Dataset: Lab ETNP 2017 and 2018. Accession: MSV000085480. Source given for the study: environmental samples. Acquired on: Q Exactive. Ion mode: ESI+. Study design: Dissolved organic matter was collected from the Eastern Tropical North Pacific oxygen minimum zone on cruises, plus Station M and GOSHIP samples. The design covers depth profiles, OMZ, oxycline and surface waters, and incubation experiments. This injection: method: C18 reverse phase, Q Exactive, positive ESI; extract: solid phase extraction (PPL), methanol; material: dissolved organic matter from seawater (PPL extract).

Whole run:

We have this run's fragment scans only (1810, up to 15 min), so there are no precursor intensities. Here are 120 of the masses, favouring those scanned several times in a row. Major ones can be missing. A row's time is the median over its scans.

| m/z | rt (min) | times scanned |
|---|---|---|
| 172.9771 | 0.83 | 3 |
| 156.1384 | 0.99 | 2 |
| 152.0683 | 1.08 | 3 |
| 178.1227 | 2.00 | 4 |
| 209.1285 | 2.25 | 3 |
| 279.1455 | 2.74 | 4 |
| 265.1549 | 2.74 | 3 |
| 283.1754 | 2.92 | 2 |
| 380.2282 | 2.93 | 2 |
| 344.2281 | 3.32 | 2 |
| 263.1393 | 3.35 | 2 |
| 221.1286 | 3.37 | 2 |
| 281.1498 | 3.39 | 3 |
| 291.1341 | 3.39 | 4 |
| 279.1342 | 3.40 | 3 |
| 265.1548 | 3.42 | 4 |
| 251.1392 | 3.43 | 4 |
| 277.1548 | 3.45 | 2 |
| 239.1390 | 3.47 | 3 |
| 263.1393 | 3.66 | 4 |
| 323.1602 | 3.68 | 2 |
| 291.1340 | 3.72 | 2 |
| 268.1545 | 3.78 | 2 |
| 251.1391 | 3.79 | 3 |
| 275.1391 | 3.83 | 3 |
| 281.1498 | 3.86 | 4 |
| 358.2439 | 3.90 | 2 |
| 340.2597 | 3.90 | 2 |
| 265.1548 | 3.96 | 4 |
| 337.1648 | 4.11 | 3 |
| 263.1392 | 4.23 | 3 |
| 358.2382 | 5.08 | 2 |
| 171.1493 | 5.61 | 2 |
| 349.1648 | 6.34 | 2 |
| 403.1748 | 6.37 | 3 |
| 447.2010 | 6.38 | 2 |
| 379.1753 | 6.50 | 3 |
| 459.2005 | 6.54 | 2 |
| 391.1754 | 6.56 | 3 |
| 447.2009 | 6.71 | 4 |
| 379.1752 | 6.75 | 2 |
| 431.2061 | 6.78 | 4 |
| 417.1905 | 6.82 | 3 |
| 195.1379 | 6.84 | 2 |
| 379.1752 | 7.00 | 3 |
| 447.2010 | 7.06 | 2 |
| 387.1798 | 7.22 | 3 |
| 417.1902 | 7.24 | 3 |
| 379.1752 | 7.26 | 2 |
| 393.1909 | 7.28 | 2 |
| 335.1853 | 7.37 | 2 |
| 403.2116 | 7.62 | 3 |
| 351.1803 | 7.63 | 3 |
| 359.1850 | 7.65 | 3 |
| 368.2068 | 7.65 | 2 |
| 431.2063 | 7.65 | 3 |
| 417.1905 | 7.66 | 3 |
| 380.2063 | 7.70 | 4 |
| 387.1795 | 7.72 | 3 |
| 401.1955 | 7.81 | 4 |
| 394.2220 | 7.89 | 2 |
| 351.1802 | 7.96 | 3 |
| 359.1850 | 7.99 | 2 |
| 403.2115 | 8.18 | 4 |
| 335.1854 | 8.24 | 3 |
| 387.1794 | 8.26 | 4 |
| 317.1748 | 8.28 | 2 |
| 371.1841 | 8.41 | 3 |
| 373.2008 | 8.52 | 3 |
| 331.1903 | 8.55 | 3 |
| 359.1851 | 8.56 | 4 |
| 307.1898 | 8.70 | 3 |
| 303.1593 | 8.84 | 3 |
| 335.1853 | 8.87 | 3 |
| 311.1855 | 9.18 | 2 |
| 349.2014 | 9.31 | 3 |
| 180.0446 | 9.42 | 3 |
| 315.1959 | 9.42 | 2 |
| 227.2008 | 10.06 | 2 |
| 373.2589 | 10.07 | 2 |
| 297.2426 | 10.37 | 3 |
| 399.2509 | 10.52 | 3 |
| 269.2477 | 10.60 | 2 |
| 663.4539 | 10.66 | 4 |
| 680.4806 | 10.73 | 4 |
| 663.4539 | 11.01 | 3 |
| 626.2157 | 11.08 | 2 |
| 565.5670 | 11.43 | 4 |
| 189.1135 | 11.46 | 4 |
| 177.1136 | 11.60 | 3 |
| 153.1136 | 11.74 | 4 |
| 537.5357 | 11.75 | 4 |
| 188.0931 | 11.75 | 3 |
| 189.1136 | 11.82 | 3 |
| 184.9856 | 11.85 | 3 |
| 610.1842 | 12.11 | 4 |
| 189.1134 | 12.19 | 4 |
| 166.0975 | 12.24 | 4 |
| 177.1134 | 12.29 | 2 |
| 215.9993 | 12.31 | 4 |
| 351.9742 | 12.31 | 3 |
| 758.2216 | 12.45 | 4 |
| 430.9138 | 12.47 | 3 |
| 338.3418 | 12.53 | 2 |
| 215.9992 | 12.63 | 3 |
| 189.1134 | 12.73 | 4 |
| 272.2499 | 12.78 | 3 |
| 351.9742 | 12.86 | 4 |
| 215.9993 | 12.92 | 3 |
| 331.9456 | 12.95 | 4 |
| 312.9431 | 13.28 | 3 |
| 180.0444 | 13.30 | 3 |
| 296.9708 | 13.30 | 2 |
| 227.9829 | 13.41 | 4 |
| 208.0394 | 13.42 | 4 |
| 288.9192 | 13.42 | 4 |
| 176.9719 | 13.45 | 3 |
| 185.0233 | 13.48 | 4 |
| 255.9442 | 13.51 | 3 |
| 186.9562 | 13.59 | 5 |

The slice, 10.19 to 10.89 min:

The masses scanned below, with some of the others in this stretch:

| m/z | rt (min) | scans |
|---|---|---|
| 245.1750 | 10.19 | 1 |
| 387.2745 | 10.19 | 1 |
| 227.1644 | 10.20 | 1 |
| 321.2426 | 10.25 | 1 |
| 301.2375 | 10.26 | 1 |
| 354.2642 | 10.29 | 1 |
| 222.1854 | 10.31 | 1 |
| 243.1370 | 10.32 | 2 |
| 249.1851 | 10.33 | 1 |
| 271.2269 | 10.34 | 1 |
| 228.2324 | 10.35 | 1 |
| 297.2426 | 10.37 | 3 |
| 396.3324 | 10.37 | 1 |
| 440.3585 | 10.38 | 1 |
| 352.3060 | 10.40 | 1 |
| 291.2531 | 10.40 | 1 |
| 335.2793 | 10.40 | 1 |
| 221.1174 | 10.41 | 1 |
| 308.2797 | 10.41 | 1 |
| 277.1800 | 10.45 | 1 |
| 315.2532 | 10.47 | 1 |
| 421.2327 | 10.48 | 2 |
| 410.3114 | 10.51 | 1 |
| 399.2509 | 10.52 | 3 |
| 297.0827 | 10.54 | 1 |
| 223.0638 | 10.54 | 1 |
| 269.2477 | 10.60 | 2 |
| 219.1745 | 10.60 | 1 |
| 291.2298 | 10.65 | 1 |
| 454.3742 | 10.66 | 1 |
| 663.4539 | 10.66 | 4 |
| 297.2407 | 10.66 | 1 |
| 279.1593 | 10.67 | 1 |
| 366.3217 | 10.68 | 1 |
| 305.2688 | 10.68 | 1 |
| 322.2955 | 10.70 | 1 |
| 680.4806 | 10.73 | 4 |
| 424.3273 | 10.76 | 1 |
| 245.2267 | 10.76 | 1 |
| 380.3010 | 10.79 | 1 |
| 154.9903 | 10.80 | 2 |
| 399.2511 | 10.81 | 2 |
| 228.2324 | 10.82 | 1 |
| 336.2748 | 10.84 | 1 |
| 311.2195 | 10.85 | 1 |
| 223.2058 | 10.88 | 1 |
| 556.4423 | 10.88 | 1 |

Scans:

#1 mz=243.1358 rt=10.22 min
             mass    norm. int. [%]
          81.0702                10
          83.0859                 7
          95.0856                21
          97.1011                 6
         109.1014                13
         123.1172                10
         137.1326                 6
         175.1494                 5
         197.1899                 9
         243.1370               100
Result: [M+Na]+ of C14H20O2; best candidate, uncertain: 2,6-Di-tert-butyl-1,4-benzoquinone, CC(C)(C)C1=CC(=O)C=C(C(C)(C)C)C1=O. Another ion of the same compound would help confirm this. Confidence 0.59.
Peak formulas, by exact mass:
  m/z 81.0702 C6H9+
  m/z 83.0859 C6H11+
  m/z 95.0856 C7H11+
  m/z 97.1011 C7H13+
  m/z 109.1014 C8H13+
  m/z 123.1172 C9H15+
  m/z 137.1326 C10H17+
  m/z 243.1370 precursor

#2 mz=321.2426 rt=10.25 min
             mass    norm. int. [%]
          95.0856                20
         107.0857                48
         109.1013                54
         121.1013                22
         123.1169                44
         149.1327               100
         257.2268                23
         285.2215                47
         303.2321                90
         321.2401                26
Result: The ion is C20H33O3+. Confidence 1.00. Class: Prenol lipids.
Peak formulas, by exact mass:
  m/z 95.0856 C7H11+
  m/z 107.0857 C8H11+
  m/z 109.1013 C8H13+
  m/z 121.1013 C9H13+
  m/z 123.1169 C9H15+
  m/z 149.1327 C11H17+
  m/z 257.2268 C19H29+
  m/z 285.2215 C20H29O+
  m/z 303.2321 C20H31O2+
  m/z 321.2401 precursor

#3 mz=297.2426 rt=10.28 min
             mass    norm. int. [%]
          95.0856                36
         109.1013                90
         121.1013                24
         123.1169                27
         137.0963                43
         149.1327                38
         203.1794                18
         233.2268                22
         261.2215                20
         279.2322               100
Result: Likely formula C18H32O3 ([M+H]+, ion C18H33O3+). Confidence 0.76.
Peak formulas, by exact mass:
  m/z 95.0856 C7H11+
  m/z 109.1013 C8H13+
  m/z 121.1013 C9H13+
  m/z 123.1169 C9H15+
  m/z 137.0963 C9H13O+
  m/z 149.1327 C11H17+
  m/z 203.1794 C15H23+
  m/z 233.2268 C17H29+
  m/z 261.2215 C18H29O+
  m/z 279.2322 C18H31O2+

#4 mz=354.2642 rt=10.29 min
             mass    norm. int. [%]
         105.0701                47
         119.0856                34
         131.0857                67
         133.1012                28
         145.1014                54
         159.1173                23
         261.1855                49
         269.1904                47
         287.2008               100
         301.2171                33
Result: Likely formula C20H32O4 ([M+NH4]+, ion C20H36NO4+). Confidence 0.97.
Peak formulas, by exact mass:
  m/z 105.0701 C8H9+
  m/z 119.0856 C9H11+
  m/z 131.0857 C10H11+
  m/z 133.1012 C10H13+
  m/z 145.1014 C11H13+
  m/z 159.1173 C12H15+
  m/z 261.1855 C17H25O2+
  m/z 269.1904 C19H25O+
  m/z 287.2008 C19H27O2+
  m/z 301.2171 C20H29O2+

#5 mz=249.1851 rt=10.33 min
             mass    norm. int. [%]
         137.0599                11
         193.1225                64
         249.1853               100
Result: Likely 3',5'-Bis(tert-butyl)-4'-hydroxyacetophenone, CC(=O)c1cc(C(C)(C)C)c(O)c(C(C)(C)C)c1 (C16H24O2, [M+H]+). Confidence 0.86.
Ranked candidates for C16H24O2 [M+H]+:
  0.86 3',5'-Bis(tert-butyl)-4'-hydroxyacetophenone, CC(=O)c1cc(C(C)(C)C)c(O)c(C(C)(C)C)c1
  0.04 1-(3,5-dibutyl-4-hydroxyphenyl)ethanone, CCCCc1cc(C(C)=O)cc(CCCC)c1O
  0.10 other
Peak formulas, by exact mass:
  m/z 137.0599 C8H9O2+
  m/z 193.1225 C12H17O2+ from *c1cc(C(C)=O)cc(C(C)(C)C)c1O
  m/z 249.1853 precursor

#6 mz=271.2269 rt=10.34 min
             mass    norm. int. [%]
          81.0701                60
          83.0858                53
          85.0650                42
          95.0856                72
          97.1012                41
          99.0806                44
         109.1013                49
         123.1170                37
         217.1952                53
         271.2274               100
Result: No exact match. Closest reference: 12-Hydroxy lauric acid, O=C(O)CCCCCCCCCCCO ([M+H]+ 217.1798), shifted by +54.0470 (+C4H6). Ion C16H31O3+, neutral C16H30O3. The scaffold is a hypothesis.
Peak formulas, by exact mass:
  m/z 81.0701 C6H9+
  m/z 83.0858 C6H11+
  m/z 85.0650 C5H9O+
  m/z 95.0856 C7H11+
  m/z 97.1012 C7H13+
  m/z 99.0806 C6H11O+
  m/z 109.1013 C8H13+
  m/z 123.1170 C9H15+
  m/z 217.1952 C16H25+
  m/z 271.2274 precursor

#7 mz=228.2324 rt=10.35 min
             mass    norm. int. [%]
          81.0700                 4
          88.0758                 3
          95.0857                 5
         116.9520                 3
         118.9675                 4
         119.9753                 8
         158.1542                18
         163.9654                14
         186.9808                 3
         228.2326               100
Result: Likely formula C14H29NO ([M+H]+, ion C14H30NO+).

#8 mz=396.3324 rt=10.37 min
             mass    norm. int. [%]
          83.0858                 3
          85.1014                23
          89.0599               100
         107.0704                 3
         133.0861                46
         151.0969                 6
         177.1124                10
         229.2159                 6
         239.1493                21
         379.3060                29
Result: Tentatively 2-[2-[2-[2-(2-decoxyethoxy)ethoxy]ethoxy]ethoxy]ethanol, CCCCCCCCCCOCCOCCOCCOCCOCCO or a related isomer (C20H42O6, [M+NH4]+). Confidence 0.51. Class: Organooxygen compounds.
Peak formulas, by exact mass:
  m/z 85.1014 C6H13+
  m/z 89.0599 C4H9O2+
  m/z 133.0861 C6H13O3+
  m/z 151.0969 C6H15O4+
  m/z 177.1124 C8H17O4+
  m/z 239.1493 C10H23O6+
  m/z 379.3060 C20H43O6+

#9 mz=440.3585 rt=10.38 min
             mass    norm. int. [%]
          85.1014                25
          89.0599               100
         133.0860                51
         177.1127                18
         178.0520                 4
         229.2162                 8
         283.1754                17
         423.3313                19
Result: Likely formula C22H46O7 ([M+NH4]+, ion C22H50NO7+). Confidence 0.98. Class: Organooxygen compounds.
Ranked candidates for C22H46O7 [M+NH4]+:
  0.45 CCCCCCCCCCOCCOCCOCCOCCOCCOCCO
  0.06 CC(C)CCCCCCCOCCOCCOCCOCCOCCOCCO
  0.49 other
Peak formulas, by exact mass:
  m/z 85.1014 C6H13+
  m/z 89.0599 C4H9O2+
  m/z 133.0860 C6H13O3+
  m/z 177.1127 C8H17O4+
  m/z 229.2162 C14H29O2+
  m/z 283.1754 C12H27O7+
  m/z 423.3313 C22H47O7+

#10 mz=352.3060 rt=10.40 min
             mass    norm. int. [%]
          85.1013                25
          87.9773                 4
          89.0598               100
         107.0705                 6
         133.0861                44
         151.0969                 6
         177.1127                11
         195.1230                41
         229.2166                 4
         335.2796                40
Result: Likely formula C18H38O5 ([M+NH4]+, ion C18H42NO5+). Confidence 0.99. Class: Organooxygen compounds.
Ranked candidates for C18H38O5 [M+NH4]+:
  0.37 2-[2-[2-(2-decoxyethoxy)ethoxy]ethoxy]ethanol, CCCCCCCCCCOCCOCCOCCOCCO
  0.05 2-[2-[2-[2-(8-methylnonoxy)ethoxy]ethoxy]ethoxy]ethanol, CC(C)CCCCCCCOCCOCCOCCOCCO
  0.58 other
Peak formulas, by exact mass:
  m/z 85.1013 C6H13+
  m/z 107.0705 C4H11O3+
  m/z 151.0969 C6H15O4+
  m/z 195.1230 C8H19O5+
  m/z 335.2796 C18H39O5+

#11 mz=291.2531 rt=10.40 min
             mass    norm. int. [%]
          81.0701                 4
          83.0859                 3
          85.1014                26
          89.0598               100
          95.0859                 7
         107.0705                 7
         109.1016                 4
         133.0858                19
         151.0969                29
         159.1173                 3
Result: The ion is C16H35O4+. Confidence 1.00. Class: Organooxygen compounds.
Peak formulas, by exact mass:
  m/z 85.1014 C6H13+
  m/z 95.0859 C7H11+
  m/z 107.0705 C4H11O3+
  m/z 109.1016 C8H13+
  m/z 151.0969 C6H15O4+

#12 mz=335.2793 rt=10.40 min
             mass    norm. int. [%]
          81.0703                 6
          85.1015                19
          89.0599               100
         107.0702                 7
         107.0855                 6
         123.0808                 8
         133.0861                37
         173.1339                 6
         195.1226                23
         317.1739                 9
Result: Appears at about the same time as scan 10, and the two masses fit one molecule, C18H38O5, as [M+NH4]+ there and [M+H]+ here. The ion is then C18H39O5+.
Peak formulas, by exact mass:
  m/z 81.0703 C6H9+
  m/z 85.1015 C6H13+
  m/z 107.0702 C4H11O3+
  m/z 107.0855 C8H11+
  m/z 123.0808 C8H11O+
  m/z 195.1226 C8H19O5+

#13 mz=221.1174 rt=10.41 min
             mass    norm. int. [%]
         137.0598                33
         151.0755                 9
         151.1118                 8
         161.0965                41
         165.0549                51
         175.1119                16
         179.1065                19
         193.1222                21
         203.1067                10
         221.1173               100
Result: Likely formula C13H16O3 ([M+H]+, ion C13H17O3+). Confidence 0.79.
Ranked candidates for C13H16O3 [M+H]+:
  0.15 CC(=O)C=CC12OC1(C)C=CC(=O)C2(C)C
  0.05 7-tert-butyl-1-oxaspiro[4.5]deca-6,9-diene-2,8-dione, CC(C)(C)C1=CC2(C=CC1=O)CCC(=O)O2
  0.80 other
Peak formulas, by exact mass:
  m/z 137.0598 C8H9O2+
  m/z 151.0755 C9H11O2+
  m/z 151.1118 C10H15O+
  m/z 161.0965 C11H13O+
  m/z 165.0549 C9H9O3+
  m/z 175.1119 C12H15O+
  m/z 179.1065 C11H15O2+
  m/z 193.1222 C12H17O2+
  m/z 203.1067 C13H15O2+
  m/z 221.1173 precursor

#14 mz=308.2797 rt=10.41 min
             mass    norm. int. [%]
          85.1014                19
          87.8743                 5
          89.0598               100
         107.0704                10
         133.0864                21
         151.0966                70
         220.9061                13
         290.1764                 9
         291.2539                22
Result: Tentatively 2-[2-(2-decoxyethoxy)ethoxy]ethanol, CCCCCCCCCCOCCOCCOCCO or a related isomer (C16H34O4, [M+NH4]+). Confidence 0.56. Class: Organooxygen compounds.
Peak formulas, by exact mass:
  m/z 85.1014 C6H13+
  m/z 107.0704 C4H11O3+
  m/z 151.0966 C6H15O4+
  m/z 291.2539 C16H35O4+

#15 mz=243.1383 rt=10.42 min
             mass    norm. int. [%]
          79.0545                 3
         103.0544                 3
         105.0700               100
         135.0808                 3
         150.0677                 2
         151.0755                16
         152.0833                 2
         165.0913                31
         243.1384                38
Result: The ion is C16H19O2+. Confidence 1.00. Class: Stilbenes. Possibly formed in the source.
Peak formulas, by exact mass:
  m/z 105.0700 C8H9+
  m/z 151.0755 C9H11O2+
  m/z 165.0913 C10H13O2+
  m/z 243.1384 precursor

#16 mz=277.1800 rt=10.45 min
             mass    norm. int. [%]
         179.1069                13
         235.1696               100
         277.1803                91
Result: Likely formula C17H24O3 ([M+H]+, ion C17H25O3+). Confidence 0.74.
Ranked candidates for C17H24O3 [M+H]+:
  0.09 (3,6-ditert-butyl-2-formylphenyl) acetate, CC(=O)Oc1c(C(C)(C)C)ccc(C(C)(C)C)c1C=O
  0.04 (2,6-ditert-butyl-4-formylphenyl) acetate, CC(=O)Oc1c(C(C)(C)C)cc(C=O)cc1C(C)(C)C
  0.03 CC(=O)OC=C1C=C(C(C)(C)C)C(=O)C(C(C)(C)C)=C1
  0.84 other
Peak formulas, by exact mass:
  m/z 179.1069 C11H15O2+
  m/z 235.1696 C15H23O2+
  m/z 277.1803 precursor

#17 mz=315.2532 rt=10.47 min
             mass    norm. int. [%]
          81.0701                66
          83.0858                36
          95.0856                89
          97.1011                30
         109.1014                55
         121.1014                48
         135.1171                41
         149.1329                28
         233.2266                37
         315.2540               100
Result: Tentatively Octadecanedioic acid, O=C(O)CCCCCCCCCCCCCCCCC(=O)O or a related isomer (C18H34O4, [M+H]+). Confidence 0.58.
Peak formulas, by exact mass:
  m/z 81.0701 C6H9+
  m/z 83.0858 C6H11+
  m/z 95.0856 C7H11+
  m/z 97.1011 C7H13+
  m/z 109.1014 C8H13+
  m/z 121.1014 C9H13+
  m/z 135.1171 C10H15+
  m/z 149.1329 C11H17+
  m/z 233.2266 C17H29+
  m/z 315.2540 precursor

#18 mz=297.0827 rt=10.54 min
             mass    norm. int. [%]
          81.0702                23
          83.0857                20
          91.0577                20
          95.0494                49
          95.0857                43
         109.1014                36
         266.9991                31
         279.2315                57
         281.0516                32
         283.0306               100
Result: Fragments with one fitting formula: 95.0857 C7H11+, 95.0494 C6H7O+, 83.0857 C6H11+, 81.0702 C6H9+.

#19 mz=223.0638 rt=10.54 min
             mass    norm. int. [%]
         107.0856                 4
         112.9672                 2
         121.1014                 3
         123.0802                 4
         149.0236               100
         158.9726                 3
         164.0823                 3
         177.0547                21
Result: Reads as calcium adduct ion (CaC10H15O3+). Confidence 0.57.

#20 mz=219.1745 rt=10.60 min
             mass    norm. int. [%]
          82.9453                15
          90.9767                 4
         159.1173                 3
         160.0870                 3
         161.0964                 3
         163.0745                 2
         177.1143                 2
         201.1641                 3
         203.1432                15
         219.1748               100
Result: The ion is C15H23O+.

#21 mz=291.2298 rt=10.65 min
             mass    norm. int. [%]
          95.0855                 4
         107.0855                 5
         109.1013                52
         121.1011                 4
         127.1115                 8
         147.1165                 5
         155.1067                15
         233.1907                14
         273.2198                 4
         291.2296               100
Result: Ranked ion formulas (unconfirmed): C17H32NaO2+ 0.13. Fragments with one fitting formula: 155.1067 C9H15O2+, 147.1165 C11H15+, 121.1011 C9H13+, 109.1013 C8H13+, 95.0855 C7H11+.

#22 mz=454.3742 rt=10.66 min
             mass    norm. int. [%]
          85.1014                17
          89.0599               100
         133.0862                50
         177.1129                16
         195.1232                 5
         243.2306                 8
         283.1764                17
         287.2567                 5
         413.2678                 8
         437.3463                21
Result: Tentatively CCCCCCCCCCCOCCOCCOCCOCCOCCOCCO or a related isomer (C23H48O7, [M+NH4]+). Confidence 0.65. Class: Organooxygen compounds.
Peak formulas, by exact mass:
  m/z 85.1014 C6H13+
  m/z 89.0599 C4H9O2+
  m/z 133.0862 C6H13O3+
  m/z 177.1129 C8H17O4+
  m/z 195.1232 C8H19O5+
  m/z 283.1764 C12H27O7+
  m/z 437.3463 C23H49O7+

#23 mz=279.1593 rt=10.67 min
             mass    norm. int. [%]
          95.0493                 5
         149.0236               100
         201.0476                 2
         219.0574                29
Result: Likely Dibutyl phthalate, CCCCOC(=O)c1ccccc1C(=O)OCCCC or a close isomer (C16H22O4, [M+H]+). Confidence 0.80. Class: Benzene and substituted derivatives.
Peak formulas, by exact mass:
  m/z 95.0493 C6H7O+
  m/z 149.0236 C8H5O3+

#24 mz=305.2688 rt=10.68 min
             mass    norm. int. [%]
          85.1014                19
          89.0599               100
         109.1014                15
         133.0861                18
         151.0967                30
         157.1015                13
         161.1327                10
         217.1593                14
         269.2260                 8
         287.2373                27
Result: Tentatively 2-[2-(2-undecoxyethoxy)ethoxy]ethanol, CCCCCCCCCCCOCCOCCOCCO or a related isomer (C17H36O4, [M+H]+). Confidence 0.64. Class: Organooxygen compounds.
Peak formulas, by exact mass:
  m/z 85.1014 C6H13+
  m/z 109.1014 C8H13+
  m/z 151.0967 C6H15O4+
  m/z 161.1327 C12H17+

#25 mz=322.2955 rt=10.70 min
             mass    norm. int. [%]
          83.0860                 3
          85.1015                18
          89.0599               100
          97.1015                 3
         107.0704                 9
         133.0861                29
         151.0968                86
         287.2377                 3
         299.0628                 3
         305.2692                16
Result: Elutes with scan 24, and the two masses fit one molecule, C17H36O4, as [M+H]+ there and [M+NH4]+ here. Tentatively 2-[2-(2-undecoxyethoxy)ethoxy]ethanol, CCCCCCCCCCCOCCOCCOCCO or a related isomer (C17H36O4, [M+NH4]+). Confidence 0.69. Class: Organooxygen compounds.
Peak formulas, by exact mass:
  m/z 85.1015 C6H13+
  m/z 107.0704 C4H11O3+
  m/z 151.0968 C6H15O4+
  m/z 305.2692 C17H37O4+

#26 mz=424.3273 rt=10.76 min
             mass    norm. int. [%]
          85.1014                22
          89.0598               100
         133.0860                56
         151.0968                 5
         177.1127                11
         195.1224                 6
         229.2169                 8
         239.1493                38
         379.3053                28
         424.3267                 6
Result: Best ion formula, uncertain: C21H46NO7+. Confidence 0.58.
Ranked candidates for C21H42O7 [M+NH4]+:
  0.13 CCCCCCCCCCOCCOCCOCCOCCOCCOC=O (in silico)
  0.87 other
Peak formulas, by exact mass:
  m/z 85.1014 C6H13+
  m/z 89.0598 C4H9O2+
  m/z 133.0860 C6H13O3+
  m/z 151.0968 C6H15O4+
  m/z 177.1127 C8H17O4+
  m/z 195.1224 C8H19O5+
  m/z 229.2169 C14H29O2+
  m/z 239.1493 C10H23O6+
  m/z 379.3053 C20H43O6+
  m/z 424.3267 precursor

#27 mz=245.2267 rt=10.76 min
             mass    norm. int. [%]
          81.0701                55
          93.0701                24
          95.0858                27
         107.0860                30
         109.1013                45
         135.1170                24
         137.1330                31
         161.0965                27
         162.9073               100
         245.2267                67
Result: The ion is C18H29+. Confidence 1.00.
Peak formulas, by exact mass:
  m/z 81.0701 C6H9+
  m/z 93.0701 C7H9+
  m/z 95.0858 C7H11+
  m/z 107.0860 C8H11+
  m/z 109.1013 C8H13+
  m/z 135.1170 C10H15+
  m/z 137.1330 C10H17+
  m/z 245.2267 precursor

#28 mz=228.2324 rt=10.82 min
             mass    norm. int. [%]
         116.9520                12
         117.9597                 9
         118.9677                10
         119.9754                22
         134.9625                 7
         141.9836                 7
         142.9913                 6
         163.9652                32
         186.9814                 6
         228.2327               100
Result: Reads as inorganic or metal-containing ion. Confidence 0.80.

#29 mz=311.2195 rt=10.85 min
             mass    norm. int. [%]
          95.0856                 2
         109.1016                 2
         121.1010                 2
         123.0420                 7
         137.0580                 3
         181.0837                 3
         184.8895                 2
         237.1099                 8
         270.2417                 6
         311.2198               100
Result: Likely formula C16H32O4 ([M+Na]+, ion C16H32NaO4+). A better scan would help confirm this. Confidence 0.73.
Peak formulas, by exact mass:
  m/z 95.0856 C7H11+
  m/z 109.1016 C8H13+
  m/z 121.1010 C9H13+
  m/z 123.0420 C5H8NaO2+
  m/z 137.0580 C6H10NaO2+
  m/z 181.0837 C8H14NaO3+
  m/z 311.2198 precursor

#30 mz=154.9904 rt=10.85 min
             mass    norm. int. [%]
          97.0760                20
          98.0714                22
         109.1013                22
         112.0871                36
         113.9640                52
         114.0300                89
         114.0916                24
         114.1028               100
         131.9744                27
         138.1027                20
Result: No annotation.

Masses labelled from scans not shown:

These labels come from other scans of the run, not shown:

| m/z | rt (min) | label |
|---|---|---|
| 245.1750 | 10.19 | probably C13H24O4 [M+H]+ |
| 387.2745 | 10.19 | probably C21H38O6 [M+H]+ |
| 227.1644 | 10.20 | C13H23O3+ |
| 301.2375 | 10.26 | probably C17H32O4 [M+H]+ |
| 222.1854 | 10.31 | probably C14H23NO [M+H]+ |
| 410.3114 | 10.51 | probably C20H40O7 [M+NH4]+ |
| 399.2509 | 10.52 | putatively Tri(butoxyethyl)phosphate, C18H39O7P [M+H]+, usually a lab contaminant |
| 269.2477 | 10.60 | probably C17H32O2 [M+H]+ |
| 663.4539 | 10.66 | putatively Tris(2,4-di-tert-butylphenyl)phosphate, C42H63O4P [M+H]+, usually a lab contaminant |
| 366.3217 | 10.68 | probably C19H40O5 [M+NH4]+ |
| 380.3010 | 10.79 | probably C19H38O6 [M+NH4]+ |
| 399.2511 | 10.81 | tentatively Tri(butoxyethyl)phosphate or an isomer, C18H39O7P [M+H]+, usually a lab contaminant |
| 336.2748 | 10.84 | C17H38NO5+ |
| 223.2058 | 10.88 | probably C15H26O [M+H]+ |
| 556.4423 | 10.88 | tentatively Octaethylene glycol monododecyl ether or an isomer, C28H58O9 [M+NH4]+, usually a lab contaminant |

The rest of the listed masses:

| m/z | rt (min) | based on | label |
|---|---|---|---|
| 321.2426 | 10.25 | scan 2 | C20H33O3+ |
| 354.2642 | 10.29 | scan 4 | probably C20H32O4 [M+NH4]+ |
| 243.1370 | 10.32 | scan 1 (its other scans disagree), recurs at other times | tentatively 2,6-Di-tert-butyl-1,4-benzoquinone, C14H20O2 [M+Na]+, usually a lab contaminant (perhaps background, or a peak's tail) |
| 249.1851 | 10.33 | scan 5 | likely 3',5'-Bis(tert-butyl)-4'-hydroxyacetophenone, C16H24O2 [M+H]+, usually a lab contaminant |
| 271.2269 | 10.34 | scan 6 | probably C16H30O3 [M+H]+ |
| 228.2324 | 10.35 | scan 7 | probably C14H29NO [M+H]+ |
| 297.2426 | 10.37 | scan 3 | probably C18H32O3 [M+H]+ |
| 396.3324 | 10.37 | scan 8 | tentatively 2-[2-[2-[2-(2-decoxyethoxy)ethoxy]ethoxy]ethoxy]ethanol or an isomer, C20H42O6 [M+NH4]+, usually a lab contaminant |
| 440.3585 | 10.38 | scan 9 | probably C22H46O7 [M+NH4]+ |
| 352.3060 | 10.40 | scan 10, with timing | probably [M+NH4]+ of the molecule that gives 335.2793 (C18H38O5) |
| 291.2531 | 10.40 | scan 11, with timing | probably [M+H]+ of the molecule that gives 308.2797 (tentatively 2-[2-(2-decoxyethoxy)ethoxy]ethanol or an isomer), usually a lab contaminant |
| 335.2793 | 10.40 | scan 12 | probably C18H38O5 [M+H]+ |
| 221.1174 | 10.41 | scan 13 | probably C13H16O3 [M+H]+ |
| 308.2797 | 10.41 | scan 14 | tentatively 2-[2-(2-decoxyethoxy)ethoxy]ethanol or an isomer, C16H34O4 [M+NH4]+, usually a lab contaminant |
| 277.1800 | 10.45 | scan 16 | probably C17H24O3 [M+H]+ |
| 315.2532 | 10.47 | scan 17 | tentatively Octadecanedioic acid or an isomer, C18H34O4 [M+H]+ |
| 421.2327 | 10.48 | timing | probably [M+Na]+ of the molecule that gives 399.2509 (putatively Tri(butoxyethyl)phosphate), usually a lab contaminant |
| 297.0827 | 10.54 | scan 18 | not assigned |
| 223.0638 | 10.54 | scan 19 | probably a calcium adduct ion |
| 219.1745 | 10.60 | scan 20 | probably C15H23O+ |
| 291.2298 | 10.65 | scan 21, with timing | probably [M+Na]+ of the molecule that gives 269.2477 (C17H32O2) |
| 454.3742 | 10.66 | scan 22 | tentatively CCCCCCCCCCCOCCOCCOCCOCCOCCOCCO or an isomer, C23H48O7 [M+NH4]+, usually a lab contaminant |
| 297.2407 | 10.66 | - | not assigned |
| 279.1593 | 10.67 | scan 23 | likely Dibutyl phthalate or an isomer, C16H22O4 [M+H]+, usually a lab contaminant |
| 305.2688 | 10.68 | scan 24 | tentatively 2-[2-(2-undecoxyethoxy)ethoxy]ethanol or an isomer, C17H36O4 [M+H]+, usually a lab contaminant |
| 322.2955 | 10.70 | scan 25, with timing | probably [M+NH4]+ of the molecule that gives 305.2688 (tentatively 2-[2-(2-undecoxyethoxy)ethoxy]ethanol or an isomer), usually a lab contaminant |
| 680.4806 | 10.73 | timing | probably [M+NH4]+ of the molecule that gives 663.4539 (putatively Tris(2,4-di-tert-butylphenyl)phosphate), usually a lab contaminant |
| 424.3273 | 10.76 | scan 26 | tentatively C21H46NO7+ |
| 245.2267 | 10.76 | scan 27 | C18H29+ |
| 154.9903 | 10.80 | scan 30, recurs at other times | not assigned (perhaps background, or a peak's tail) |
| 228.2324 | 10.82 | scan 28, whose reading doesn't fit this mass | not assigned |
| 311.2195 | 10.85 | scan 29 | probably C16H32O4 [M+Na]+ |

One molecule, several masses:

- At 10.40 min, 2 masses probably come from one molecule, C18H38O5: 335.2793 [M+H]+ and 352.3060 [M+NH4]+.
- At 10.41 min, 2 masses probably come from one molecule, tentatively 2-[2-(2-decoxyethoxy)ethoxy]ethanol or an isomer (C16H34O4), usually a lab contaminant: 308.2797 [M+NH4]+ and 291.2531 [M+H]+.
- At 10.52 min, 2 masses probably come from one molecule, putatively Tri(butoxyethyl)phosphate (C18H39O7P), usually a lab contaminant: 399.2509 [M+H]+ and 421.2327 [M+Na]+.
- At 10.60 min, 2 masses probably come from one molecule, C17H32O2: 269.2477 [M+H]+ and 291.2298 [M+Na]+.
- At 10.66 min, 2 masses probably come from one molecule, putatively Tris(2,4-di-tert-butylphenyl)phosphate (C42H63O4P), usually a lab contaminant: 663.4539 [M+H]+ and 680.4806 [M+NH4]+.
- At 10.68 min, 2 masses probably come from one molecule, tentatively 2-[2-(2-undecoxyethoxy)ethoxy]ethanol or an isomer (C17H36O4), usually a lab contaminant: 305.2688 [M+H]+ and 322.2955 [M+NH4]+.